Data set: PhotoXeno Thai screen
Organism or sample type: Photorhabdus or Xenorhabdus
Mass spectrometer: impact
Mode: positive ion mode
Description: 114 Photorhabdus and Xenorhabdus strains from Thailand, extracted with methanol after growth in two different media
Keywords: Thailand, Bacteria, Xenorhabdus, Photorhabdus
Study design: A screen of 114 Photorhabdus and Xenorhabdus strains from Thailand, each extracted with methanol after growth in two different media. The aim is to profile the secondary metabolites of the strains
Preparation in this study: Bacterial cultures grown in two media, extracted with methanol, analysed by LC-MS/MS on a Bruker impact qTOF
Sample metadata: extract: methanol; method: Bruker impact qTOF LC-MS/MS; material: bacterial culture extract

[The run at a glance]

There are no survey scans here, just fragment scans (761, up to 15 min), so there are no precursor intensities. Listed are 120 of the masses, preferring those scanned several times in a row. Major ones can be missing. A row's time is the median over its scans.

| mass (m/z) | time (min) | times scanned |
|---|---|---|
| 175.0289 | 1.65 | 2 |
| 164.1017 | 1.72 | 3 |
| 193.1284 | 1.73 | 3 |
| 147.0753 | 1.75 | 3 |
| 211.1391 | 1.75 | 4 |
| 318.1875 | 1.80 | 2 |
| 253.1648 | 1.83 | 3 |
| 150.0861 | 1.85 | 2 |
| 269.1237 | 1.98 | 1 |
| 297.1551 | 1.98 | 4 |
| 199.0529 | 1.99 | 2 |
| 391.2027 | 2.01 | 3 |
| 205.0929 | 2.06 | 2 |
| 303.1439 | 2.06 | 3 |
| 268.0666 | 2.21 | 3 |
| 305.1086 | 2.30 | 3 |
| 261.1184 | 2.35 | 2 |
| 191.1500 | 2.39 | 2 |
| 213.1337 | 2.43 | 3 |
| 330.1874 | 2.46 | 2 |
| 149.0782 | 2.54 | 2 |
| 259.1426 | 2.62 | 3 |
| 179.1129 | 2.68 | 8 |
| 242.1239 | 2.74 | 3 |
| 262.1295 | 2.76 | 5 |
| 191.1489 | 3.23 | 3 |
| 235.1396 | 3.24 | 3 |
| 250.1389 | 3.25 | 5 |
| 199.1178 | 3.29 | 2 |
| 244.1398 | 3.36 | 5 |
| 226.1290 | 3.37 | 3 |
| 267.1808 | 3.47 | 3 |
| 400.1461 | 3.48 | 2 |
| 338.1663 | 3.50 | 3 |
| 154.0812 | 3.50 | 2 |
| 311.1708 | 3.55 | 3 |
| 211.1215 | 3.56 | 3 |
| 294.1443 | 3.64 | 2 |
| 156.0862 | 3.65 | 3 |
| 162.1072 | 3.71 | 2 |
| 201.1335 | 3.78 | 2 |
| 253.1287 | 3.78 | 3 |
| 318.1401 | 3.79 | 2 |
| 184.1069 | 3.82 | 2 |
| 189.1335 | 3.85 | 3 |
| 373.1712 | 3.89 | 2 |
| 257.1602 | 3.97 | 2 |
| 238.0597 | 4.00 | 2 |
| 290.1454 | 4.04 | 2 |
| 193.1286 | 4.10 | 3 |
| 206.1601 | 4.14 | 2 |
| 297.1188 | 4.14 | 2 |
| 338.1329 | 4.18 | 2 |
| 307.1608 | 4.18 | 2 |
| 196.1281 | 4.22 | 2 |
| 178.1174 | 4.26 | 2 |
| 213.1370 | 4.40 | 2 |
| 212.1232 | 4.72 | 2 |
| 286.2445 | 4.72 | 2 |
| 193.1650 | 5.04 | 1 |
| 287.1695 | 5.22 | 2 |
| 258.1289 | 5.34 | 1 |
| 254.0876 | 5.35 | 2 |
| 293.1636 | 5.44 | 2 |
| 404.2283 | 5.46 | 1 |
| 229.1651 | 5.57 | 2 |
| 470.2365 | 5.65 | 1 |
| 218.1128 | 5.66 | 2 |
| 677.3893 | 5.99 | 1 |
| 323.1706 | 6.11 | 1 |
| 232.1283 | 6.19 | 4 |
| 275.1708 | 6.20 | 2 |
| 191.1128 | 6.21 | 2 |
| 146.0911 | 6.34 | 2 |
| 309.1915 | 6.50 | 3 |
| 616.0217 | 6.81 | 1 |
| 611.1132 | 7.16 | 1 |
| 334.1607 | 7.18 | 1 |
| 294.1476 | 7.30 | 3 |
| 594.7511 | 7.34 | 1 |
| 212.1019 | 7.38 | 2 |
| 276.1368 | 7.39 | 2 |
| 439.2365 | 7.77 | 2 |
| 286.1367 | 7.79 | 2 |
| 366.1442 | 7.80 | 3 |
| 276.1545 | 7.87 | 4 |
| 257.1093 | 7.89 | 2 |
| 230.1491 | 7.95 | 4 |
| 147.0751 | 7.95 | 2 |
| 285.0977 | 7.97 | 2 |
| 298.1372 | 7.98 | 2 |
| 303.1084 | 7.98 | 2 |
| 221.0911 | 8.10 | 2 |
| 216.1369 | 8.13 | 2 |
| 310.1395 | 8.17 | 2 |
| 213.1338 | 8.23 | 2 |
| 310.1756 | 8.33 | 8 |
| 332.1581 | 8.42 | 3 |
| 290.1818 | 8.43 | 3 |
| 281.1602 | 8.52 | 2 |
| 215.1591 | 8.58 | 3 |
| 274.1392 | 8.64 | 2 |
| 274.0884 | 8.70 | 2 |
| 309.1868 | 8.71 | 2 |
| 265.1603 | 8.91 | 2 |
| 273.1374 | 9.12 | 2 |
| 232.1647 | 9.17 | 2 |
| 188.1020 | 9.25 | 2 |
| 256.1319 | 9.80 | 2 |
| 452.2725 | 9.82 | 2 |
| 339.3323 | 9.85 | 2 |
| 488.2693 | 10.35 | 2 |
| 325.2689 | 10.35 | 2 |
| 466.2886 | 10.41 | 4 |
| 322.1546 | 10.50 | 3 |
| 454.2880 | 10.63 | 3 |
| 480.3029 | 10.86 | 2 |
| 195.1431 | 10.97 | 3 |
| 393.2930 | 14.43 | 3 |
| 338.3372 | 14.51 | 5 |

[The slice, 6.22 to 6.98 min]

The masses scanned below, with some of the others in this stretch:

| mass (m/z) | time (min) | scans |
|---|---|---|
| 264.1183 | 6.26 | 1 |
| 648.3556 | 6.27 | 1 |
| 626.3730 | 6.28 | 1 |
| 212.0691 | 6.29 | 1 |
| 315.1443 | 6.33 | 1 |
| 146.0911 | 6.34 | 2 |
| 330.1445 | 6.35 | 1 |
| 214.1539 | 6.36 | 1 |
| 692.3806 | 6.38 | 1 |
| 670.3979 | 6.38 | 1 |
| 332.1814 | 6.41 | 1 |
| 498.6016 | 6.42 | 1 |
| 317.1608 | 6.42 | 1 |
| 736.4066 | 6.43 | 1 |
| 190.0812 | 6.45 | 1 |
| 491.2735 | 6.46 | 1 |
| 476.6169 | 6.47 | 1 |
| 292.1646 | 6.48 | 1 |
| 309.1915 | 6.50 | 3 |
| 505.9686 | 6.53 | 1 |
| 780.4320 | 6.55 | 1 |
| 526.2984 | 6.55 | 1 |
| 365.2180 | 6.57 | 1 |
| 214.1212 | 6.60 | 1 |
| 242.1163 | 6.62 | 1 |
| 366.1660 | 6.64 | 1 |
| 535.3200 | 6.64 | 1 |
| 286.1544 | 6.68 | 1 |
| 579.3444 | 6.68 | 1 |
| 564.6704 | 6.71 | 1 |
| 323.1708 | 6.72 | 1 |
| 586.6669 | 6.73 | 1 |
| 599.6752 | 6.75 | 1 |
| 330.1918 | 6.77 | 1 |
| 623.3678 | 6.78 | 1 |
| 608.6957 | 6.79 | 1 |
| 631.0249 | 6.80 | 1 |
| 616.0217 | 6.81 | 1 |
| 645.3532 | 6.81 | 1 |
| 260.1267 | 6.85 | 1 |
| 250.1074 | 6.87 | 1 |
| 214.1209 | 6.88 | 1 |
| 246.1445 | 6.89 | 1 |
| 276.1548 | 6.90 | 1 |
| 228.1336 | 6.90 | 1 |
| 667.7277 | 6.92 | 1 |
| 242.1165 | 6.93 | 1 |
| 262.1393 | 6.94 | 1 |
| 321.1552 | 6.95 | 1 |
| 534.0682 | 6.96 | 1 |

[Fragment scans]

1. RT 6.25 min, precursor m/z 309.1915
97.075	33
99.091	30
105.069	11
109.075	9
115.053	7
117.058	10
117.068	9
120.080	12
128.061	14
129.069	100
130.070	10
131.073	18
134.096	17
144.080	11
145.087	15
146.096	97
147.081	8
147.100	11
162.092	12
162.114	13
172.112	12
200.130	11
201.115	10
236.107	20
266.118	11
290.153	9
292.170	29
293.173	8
Tentative formulas, best first: C20H25N2O+ 0.65. If C20H25N2O+: assigned product ions: 292.170 C20H22NO+, 236.107 C16H14NO+, 172.112 C12H14N+, 162.092 C10H12NO+, 147.081 C10H11O+, 146.096 C10H12N+, 134.096 C9H12N+, 120.080 C8H10N+, 117.068 C9H9+, 115.053 C9H7+, 109.075 C6H9N2+, 105.069 C8H9+, 99.091 C5H11N2+, 97.075 C5H9N2+.

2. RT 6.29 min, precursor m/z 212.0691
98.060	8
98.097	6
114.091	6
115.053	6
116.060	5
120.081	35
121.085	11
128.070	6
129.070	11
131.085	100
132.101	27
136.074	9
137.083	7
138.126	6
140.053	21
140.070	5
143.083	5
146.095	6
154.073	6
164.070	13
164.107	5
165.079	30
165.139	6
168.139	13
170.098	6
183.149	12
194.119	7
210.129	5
Fragments with one fitting formula: 98.097 C6H12N+.

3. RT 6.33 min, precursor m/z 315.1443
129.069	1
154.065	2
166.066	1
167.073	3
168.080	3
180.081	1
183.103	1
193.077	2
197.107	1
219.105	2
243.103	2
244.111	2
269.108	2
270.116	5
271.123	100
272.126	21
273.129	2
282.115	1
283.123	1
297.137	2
Tentative formulas, best first: C21H19N2O+ 0.16; C12H29O5P2+ 0.13.

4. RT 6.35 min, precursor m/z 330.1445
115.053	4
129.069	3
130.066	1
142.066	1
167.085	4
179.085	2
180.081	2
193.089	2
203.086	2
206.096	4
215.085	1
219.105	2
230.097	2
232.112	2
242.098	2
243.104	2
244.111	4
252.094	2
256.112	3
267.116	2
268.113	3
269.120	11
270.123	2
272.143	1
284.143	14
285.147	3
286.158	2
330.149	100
Tentative composition C22H20NO2+. Estimated probability 0.53.
Assigned peaks:
m/z 330.149 precursor
m/z 286.158 C21H20N+ (CO2 lost)
m/z 284.143 C21H18N+ (CH2O2 lost)
m/z 272.143 C20H18N+ (C2H2O2 lost)
m/z 268.113 C20H14N+ (C2H6O2 lost)
m/z 267.116 C21H15+ (CH5NO2 lost)
m/z 256.112 C19H14N+ (C3H6O2 lost)
m/z 244.111 C18H14N+ (C4H6O2 lost)
m/z 232.112 C17H14N+ (C5H6O2 lost)
m/z 230.097 C17H12N+ (C5H8O2 lost)
m/z 215.085 C17H11+ (C5H9NO2 lost)
m/z 206.096 C15H12N+ (C7H8O2 lost)
m/z 203.086 C16H11+ (C6H9NO2 lost)
m/z 180.081 C13H10N+ (C9H10O2 lost)
m/z 179.085 C14H11+ (C8H9NO2 lost)
m/z 167.085 C13H11+ (C9H9NO2 lost)
m/z 142.066 C10H8N+ (C12H12O2 lost)
m/z 130.066 C9H8N+
m/z 115.053 C9H7+

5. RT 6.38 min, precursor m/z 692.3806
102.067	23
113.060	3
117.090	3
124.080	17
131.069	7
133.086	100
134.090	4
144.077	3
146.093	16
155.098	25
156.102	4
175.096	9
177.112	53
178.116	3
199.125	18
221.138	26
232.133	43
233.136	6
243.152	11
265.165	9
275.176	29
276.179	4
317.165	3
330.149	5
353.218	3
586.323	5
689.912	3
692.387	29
Tentative composition C33H58NO14+. Estimated probability 0.78.
Assigned peaks:
m/z 692.387 precursor
m/z 586.323 C29H48NO11+ (C4H10O3 lost)
m/z 275.176 C21H23+
m/z 265.165 C12H25O6+
m/z 232.133 C14H18NO2+
m/z 221.138 C10H21O5+
m/z 177.112 C8H17O4+
m/z 175.096 C8H15O4+
m/z 133.086 C6H13O3+
m/z 131.069 C6H11O3+

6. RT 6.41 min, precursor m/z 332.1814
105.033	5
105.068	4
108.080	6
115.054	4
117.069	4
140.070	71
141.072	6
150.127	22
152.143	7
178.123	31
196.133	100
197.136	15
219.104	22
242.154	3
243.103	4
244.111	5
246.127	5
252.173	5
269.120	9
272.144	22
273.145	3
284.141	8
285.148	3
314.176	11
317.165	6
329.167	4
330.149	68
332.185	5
Fragments with one fitting formula: 152.143 C10H18N+, 150.127 C10H16N+.

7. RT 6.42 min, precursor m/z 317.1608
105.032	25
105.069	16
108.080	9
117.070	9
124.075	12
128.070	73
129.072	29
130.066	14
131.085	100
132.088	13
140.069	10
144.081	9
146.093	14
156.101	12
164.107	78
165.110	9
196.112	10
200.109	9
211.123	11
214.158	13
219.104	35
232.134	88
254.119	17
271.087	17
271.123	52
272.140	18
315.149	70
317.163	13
Neutral losses: CH3NO to 272.140. Tentative formulas, best first: C13H25N4O3S+ 0.35.

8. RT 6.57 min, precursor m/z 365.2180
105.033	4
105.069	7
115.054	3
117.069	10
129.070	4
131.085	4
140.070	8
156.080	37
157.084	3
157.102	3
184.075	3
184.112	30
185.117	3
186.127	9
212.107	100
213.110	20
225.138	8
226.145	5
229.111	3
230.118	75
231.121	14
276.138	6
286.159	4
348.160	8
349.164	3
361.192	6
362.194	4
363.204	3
Tentative formulas, best first: C23H29N2O2+ 0.11.

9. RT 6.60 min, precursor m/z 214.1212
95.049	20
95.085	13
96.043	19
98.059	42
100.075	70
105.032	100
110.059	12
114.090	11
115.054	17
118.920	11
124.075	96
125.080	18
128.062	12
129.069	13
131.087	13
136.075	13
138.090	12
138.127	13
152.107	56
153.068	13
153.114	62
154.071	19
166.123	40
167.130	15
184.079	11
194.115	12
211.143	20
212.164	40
Composition C14H16NO+; not identified further. Estimated probability 0.97.
Assigned peaks:
m/z 153.068 C12H9+ (C2H7NO lost)
m/z 138.090 C8H12NO+ (C6H4 lost)
m/z 136.075 C8H10NO+ (C6H6 lost)
m/z 124.075 C7H10NO+ (C7H6 lost)
m/z 115.054 C9H7+ (C5H9NO lost)
m/z 114.090 C6H12NO+ (C8H4 lost)
m/z 110.059 C6H8NO+ (C8H8 lost)
m/z 105.032 C7H5O+ (C7H11N lost)
m/z 100.075 C5H10NO+ (C9H6 lost)
m/z 98.059 C5H8NO+ (C9H8 lost)
m/z 96.043 C5H6NO+ (C9H10 lost)
m/z 95.085 C7H11+ (C7H5NO lost)
m/z 95.049 C6H7O+ (C8H9N lost)

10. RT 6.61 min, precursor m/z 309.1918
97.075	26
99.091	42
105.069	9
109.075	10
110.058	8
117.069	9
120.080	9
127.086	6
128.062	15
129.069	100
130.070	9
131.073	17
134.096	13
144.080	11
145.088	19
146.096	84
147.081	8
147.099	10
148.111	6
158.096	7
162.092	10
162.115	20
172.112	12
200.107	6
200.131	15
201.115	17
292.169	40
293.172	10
Fragments with one fitting formula: 99.091 C5H11N2+. Tentative formulas, best first: C20H25N2O+ 0.21.

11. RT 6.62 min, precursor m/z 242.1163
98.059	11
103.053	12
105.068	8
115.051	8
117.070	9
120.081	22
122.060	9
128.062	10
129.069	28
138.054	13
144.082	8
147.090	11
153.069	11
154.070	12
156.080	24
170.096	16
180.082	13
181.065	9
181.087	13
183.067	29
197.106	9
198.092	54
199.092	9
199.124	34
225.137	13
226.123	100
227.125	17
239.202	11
Tentative composition C15H16NO2+. Estimated probability 0.84.
Assigned peaks:
m/z 198.092 C13H12NO+ (C2H4O lost)
m/z 181.065 C13H9O+ (C2H7NO lost)
m/z 180.082 C13H10N+ (C2H6O2 lost)
m/z 170.096 C12H12N+ (C3H4O2 lost)
m/z 156.080 C11H10N+ (C4H6O2 lost)
m/z 153.069 C12H9+ (C3H7NO2 lost)
m/z 138.054 C7H8NO2+ (C8H8 lost)
m/z 122.060 C7H8NO+ (C8H8O lost)
m/z 120.081 C8H10N+ (C7H6O2 lost)
m/z 117.070 C9H9+ (C6H7NO2 lost)
m/z 105.068 C8H9+ (C7H7NO2 lost)
m/z 103.053 C8H7+ (C7H9NO2 lost)
m/z 98.059 C5H8NO+ (C10H8O lost)

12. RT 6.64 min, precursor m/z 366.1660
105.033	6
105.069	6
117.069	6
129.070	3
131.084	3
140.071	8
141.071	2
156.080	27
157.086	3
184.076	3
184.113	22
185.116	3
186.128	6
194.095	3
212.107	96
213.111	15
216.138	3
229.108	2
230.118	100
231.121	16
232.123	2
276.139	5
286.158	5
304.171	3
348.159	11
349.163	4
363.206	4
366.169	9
Tentative composition C22H24NO4+. Estimated probability 0.53.
Assigned peaks:
m/z 366.169 precursor
m/z 348.159 C22H22NO3+ (H2O lost)
m/z 286.158 C21H20N+ (CH4O4 lost)
m/z 276.139 C19H18NO+ (C3H6O3 lost)
m/z 230.118 C14H16NO2+ (C8H8O2 lost)
m/z 212.107 C14H14NO+ (C8H10O3 lost)
m/z 186.128 C13H16N+ (C9H8O4 lost)
m/z 184.113 C13H14N+ (C9H10O4 lost)
m/z 156.080 C11H10N+
m/z 140.071 C7H10NO2+
m/z 117.069 C9H9+
m/z 105.069 C8H9+
m/z 105.033 C7H5O+

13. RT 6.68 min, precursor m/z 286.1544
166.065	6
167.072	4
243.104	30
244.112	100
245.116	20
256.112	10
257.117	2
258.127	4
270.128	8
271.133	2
Likely formula C21H19N ([M+H]+, ion C21H20N+). Estimated probability 0.88. Class: Indoles and derivatives.
Assigned peaks:
m/z 270.128 C20H16N+ (CH4 lost)
m/z 258.127 C19H16N+ (C2H4 lost)
m/z 256.112 C19H14N+ (C2H6 lost)
m/z 244.112 C18H14N+ (C3H6 lost)
m/z 166.065 C12H8N+ (C9H12 lost)

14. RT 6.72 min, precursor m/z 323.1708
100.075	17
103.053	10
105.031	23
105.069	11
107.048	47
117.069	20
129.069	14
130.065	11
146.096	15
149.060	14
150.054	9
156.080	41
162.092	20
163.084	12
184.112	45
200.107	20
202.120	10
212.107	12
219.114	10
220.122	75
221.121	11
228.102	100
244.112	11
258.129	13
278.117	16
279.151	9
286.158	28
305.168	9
Fragments with one fitting formula: 146.096 C10H12N+. Tentative formulas, best first: C20H23N2O2+ 0.09.

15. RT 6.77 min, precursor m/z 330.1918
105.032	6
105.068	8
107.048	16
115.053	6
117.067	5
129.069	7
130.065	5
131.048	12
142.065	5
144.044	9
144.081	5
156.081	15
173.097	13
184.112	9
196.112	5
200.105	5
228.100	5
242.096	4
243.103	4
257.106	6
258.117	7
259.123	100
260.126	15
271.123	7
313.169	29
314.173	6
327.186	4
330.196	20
Tentative formulas, best first: C22H24N3+ 0.48.

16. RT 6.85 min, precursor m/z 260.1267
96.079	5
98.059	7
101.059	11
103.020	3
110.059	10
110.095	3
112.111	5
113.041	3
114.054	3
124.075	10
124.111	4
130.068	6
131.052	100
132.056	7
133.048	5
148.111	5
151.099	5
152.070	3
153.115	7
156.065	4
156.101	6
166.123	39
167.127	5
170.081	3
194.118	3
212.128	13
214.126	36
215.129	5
Tentative formulas, best first: C12H22NO3S+ 0.15.

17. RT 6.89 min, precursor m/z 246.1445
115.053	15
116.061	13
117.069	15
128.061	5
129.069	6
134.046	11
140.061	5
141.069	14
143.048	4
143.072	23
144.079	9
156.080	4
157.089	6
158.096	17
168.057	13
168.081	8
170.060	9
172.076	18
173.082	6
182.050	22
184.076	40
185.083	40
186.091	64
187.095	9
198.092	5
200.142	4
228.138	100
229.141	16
Tentative formulas, best first: C15H20NO2+ 0.58. If C15H20NO2+: assigned ions: 228.138 C15H18NO+, 200.142 C14H18N+, 198.092 C13H12NO+, 186.091 C12H12NO+, 184.076 C12H10NO+, 172.076 C11H10NO+, 168.081 C12H10N+, 158.096 C11H12N+, 156.080 C11H10N+, 143.048 C10H7O+, 141.069 C11H9+, 117.069 C9H9+, 115.053 C9H7+.

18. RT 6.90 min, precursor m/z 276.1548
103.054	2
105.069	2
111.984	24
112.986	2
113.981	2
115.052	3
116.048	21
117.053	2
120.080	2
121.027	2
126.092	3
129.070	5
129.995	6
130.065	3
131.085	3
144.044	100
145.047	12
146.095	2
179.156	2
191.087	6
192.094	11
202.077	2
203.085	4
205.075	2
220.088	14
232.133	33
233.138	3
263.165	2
Tentative formulas, best first: C16H22NO3+ 0.20.

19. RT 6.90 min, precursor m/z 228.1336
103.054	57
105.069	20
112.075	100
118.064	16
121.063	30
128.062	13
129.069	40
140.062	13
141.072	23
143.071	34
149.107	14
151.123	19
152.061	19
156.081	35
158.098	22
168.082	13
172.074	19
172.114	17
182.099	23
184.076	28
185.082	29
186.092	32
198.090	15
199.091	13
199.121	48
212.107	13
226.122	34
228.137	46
Tentatively Amfepramone, CCN(CC)C(C)C(=O)c1ccccc1 (C13H19NO, [M+Na]+).

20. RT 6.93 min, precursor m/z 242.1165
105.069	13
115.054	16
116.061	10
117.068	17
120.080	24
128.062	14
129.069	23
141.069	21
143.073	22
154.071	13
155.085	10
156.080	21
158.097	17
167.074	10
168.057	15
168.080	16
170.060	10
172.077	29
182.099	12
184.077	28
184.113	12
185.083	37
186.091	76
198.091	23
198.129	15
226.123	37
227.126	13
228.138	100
Tentative composition C15H16NO2+. Estimated probability 0.69.
Assigned peaks:
m/z 198.129 C14H16N+ (CO2 lost)
m/z 198.091 C13H12NO+ (C2H4O lost)
m/z 186.091 C12H12NO+ (C3H4O lost)
m/z 184.077 C12H10NO+ (C3H6O lost)
m/z 170.060 C11H8NO+ (C4H8O lost)
m/z 168.080 C12H10N+ (C3H6O2 lost)
m/z 158.097 C11H12N+ (C4H4O2 lost)
m/z 156.080 C11H10N+ (C4H6O2 lost)
m/z 155.085 C12H11+ (C3H5NO2 lost)
m/z 141.069 C11H9+ (C4H7NO2 lost)
m/z 120.080 C8H10N+ (C7H6O2 lost)
m/z 117.068 C9H9+ (C6H7NO2 lost)
m/z 115.054 C9H7+ (C6H9NO2 lost)
m/z 105.069 C8H9+ (C7H7NO2 lost)

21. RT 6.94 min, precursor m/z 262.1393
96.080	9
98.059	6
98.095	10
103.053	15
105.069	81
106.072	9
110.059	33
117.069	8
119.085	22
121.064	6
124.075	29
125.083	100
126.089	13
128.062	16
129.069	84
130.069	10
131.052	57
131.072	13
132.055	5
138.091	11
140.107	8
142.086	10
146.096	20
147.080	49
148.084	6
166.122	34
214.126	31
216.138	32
Fragments with one fitting formula: 98.095 C6H12N+. Tentative formulas, best first: C15H20NO3+ 0.26.

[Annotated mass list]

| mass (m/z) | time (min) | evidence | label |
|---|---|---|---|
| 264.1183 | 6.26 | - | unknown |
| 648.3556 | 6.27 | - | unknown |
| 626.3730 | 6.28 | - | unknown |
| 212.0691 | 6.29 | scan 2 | unknown |
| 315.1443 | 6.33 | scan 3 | unknown |
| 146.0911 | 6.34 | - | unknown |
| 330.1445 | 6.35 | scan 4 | tentatively C22H20NO2+ |
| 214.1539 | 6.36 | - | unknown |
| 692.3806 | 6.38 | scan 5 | tentatively C33H58NO14+ |
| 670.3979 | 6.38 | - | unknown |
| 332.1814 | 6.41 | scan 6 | unknown |
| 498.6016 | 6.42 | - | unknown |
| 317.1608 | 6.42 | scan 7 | unknown |
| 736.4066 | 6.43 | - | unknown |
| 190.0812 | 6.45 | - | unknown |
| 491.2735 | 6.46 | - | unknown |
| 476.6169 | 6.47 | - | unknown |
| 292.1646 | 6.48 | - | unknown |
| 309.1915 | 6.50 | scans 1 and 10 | unknown |
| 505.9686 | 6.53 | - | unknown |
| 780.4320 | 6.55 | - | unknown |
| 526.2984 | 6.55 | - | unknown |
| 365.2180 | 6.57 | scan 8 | unknown |
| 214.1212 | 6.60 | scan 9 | C14H16NO+ |
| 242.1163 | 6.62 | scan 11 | tentatively C15H16NO2+ |
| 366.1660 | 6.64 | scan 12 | tentatively C22H24NO4+ |
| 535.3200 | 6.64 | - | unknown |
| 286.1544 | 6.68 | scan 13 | probably C21H19N [M+H]+ |
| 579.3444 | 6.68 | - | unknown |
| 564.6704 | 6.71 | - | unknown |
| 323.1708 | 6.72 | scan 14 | unknown |
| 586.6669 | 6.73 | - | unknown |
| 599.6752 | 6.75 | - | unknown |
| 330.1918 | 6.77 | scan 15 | unknown |
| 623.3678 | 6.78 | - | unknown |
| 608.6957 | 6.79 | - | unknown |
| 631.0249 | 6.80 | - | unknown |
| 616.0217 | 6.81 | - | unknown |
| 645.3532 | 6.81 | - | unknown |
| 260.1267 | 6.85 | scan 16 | unknown |
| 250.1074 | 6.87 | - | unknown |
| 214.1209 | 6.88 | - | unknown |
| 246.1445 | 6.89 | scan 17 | unknown |
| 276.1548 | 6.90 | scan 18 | unknown |
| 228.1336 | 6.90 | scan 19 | tentatively Amfepramone, C13H19NO [M+Na]+ |
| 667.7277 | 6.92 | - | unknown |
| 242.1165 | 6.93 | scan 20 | tentatively C15H16NO2+ |
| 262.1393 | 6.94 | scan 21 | unknown |
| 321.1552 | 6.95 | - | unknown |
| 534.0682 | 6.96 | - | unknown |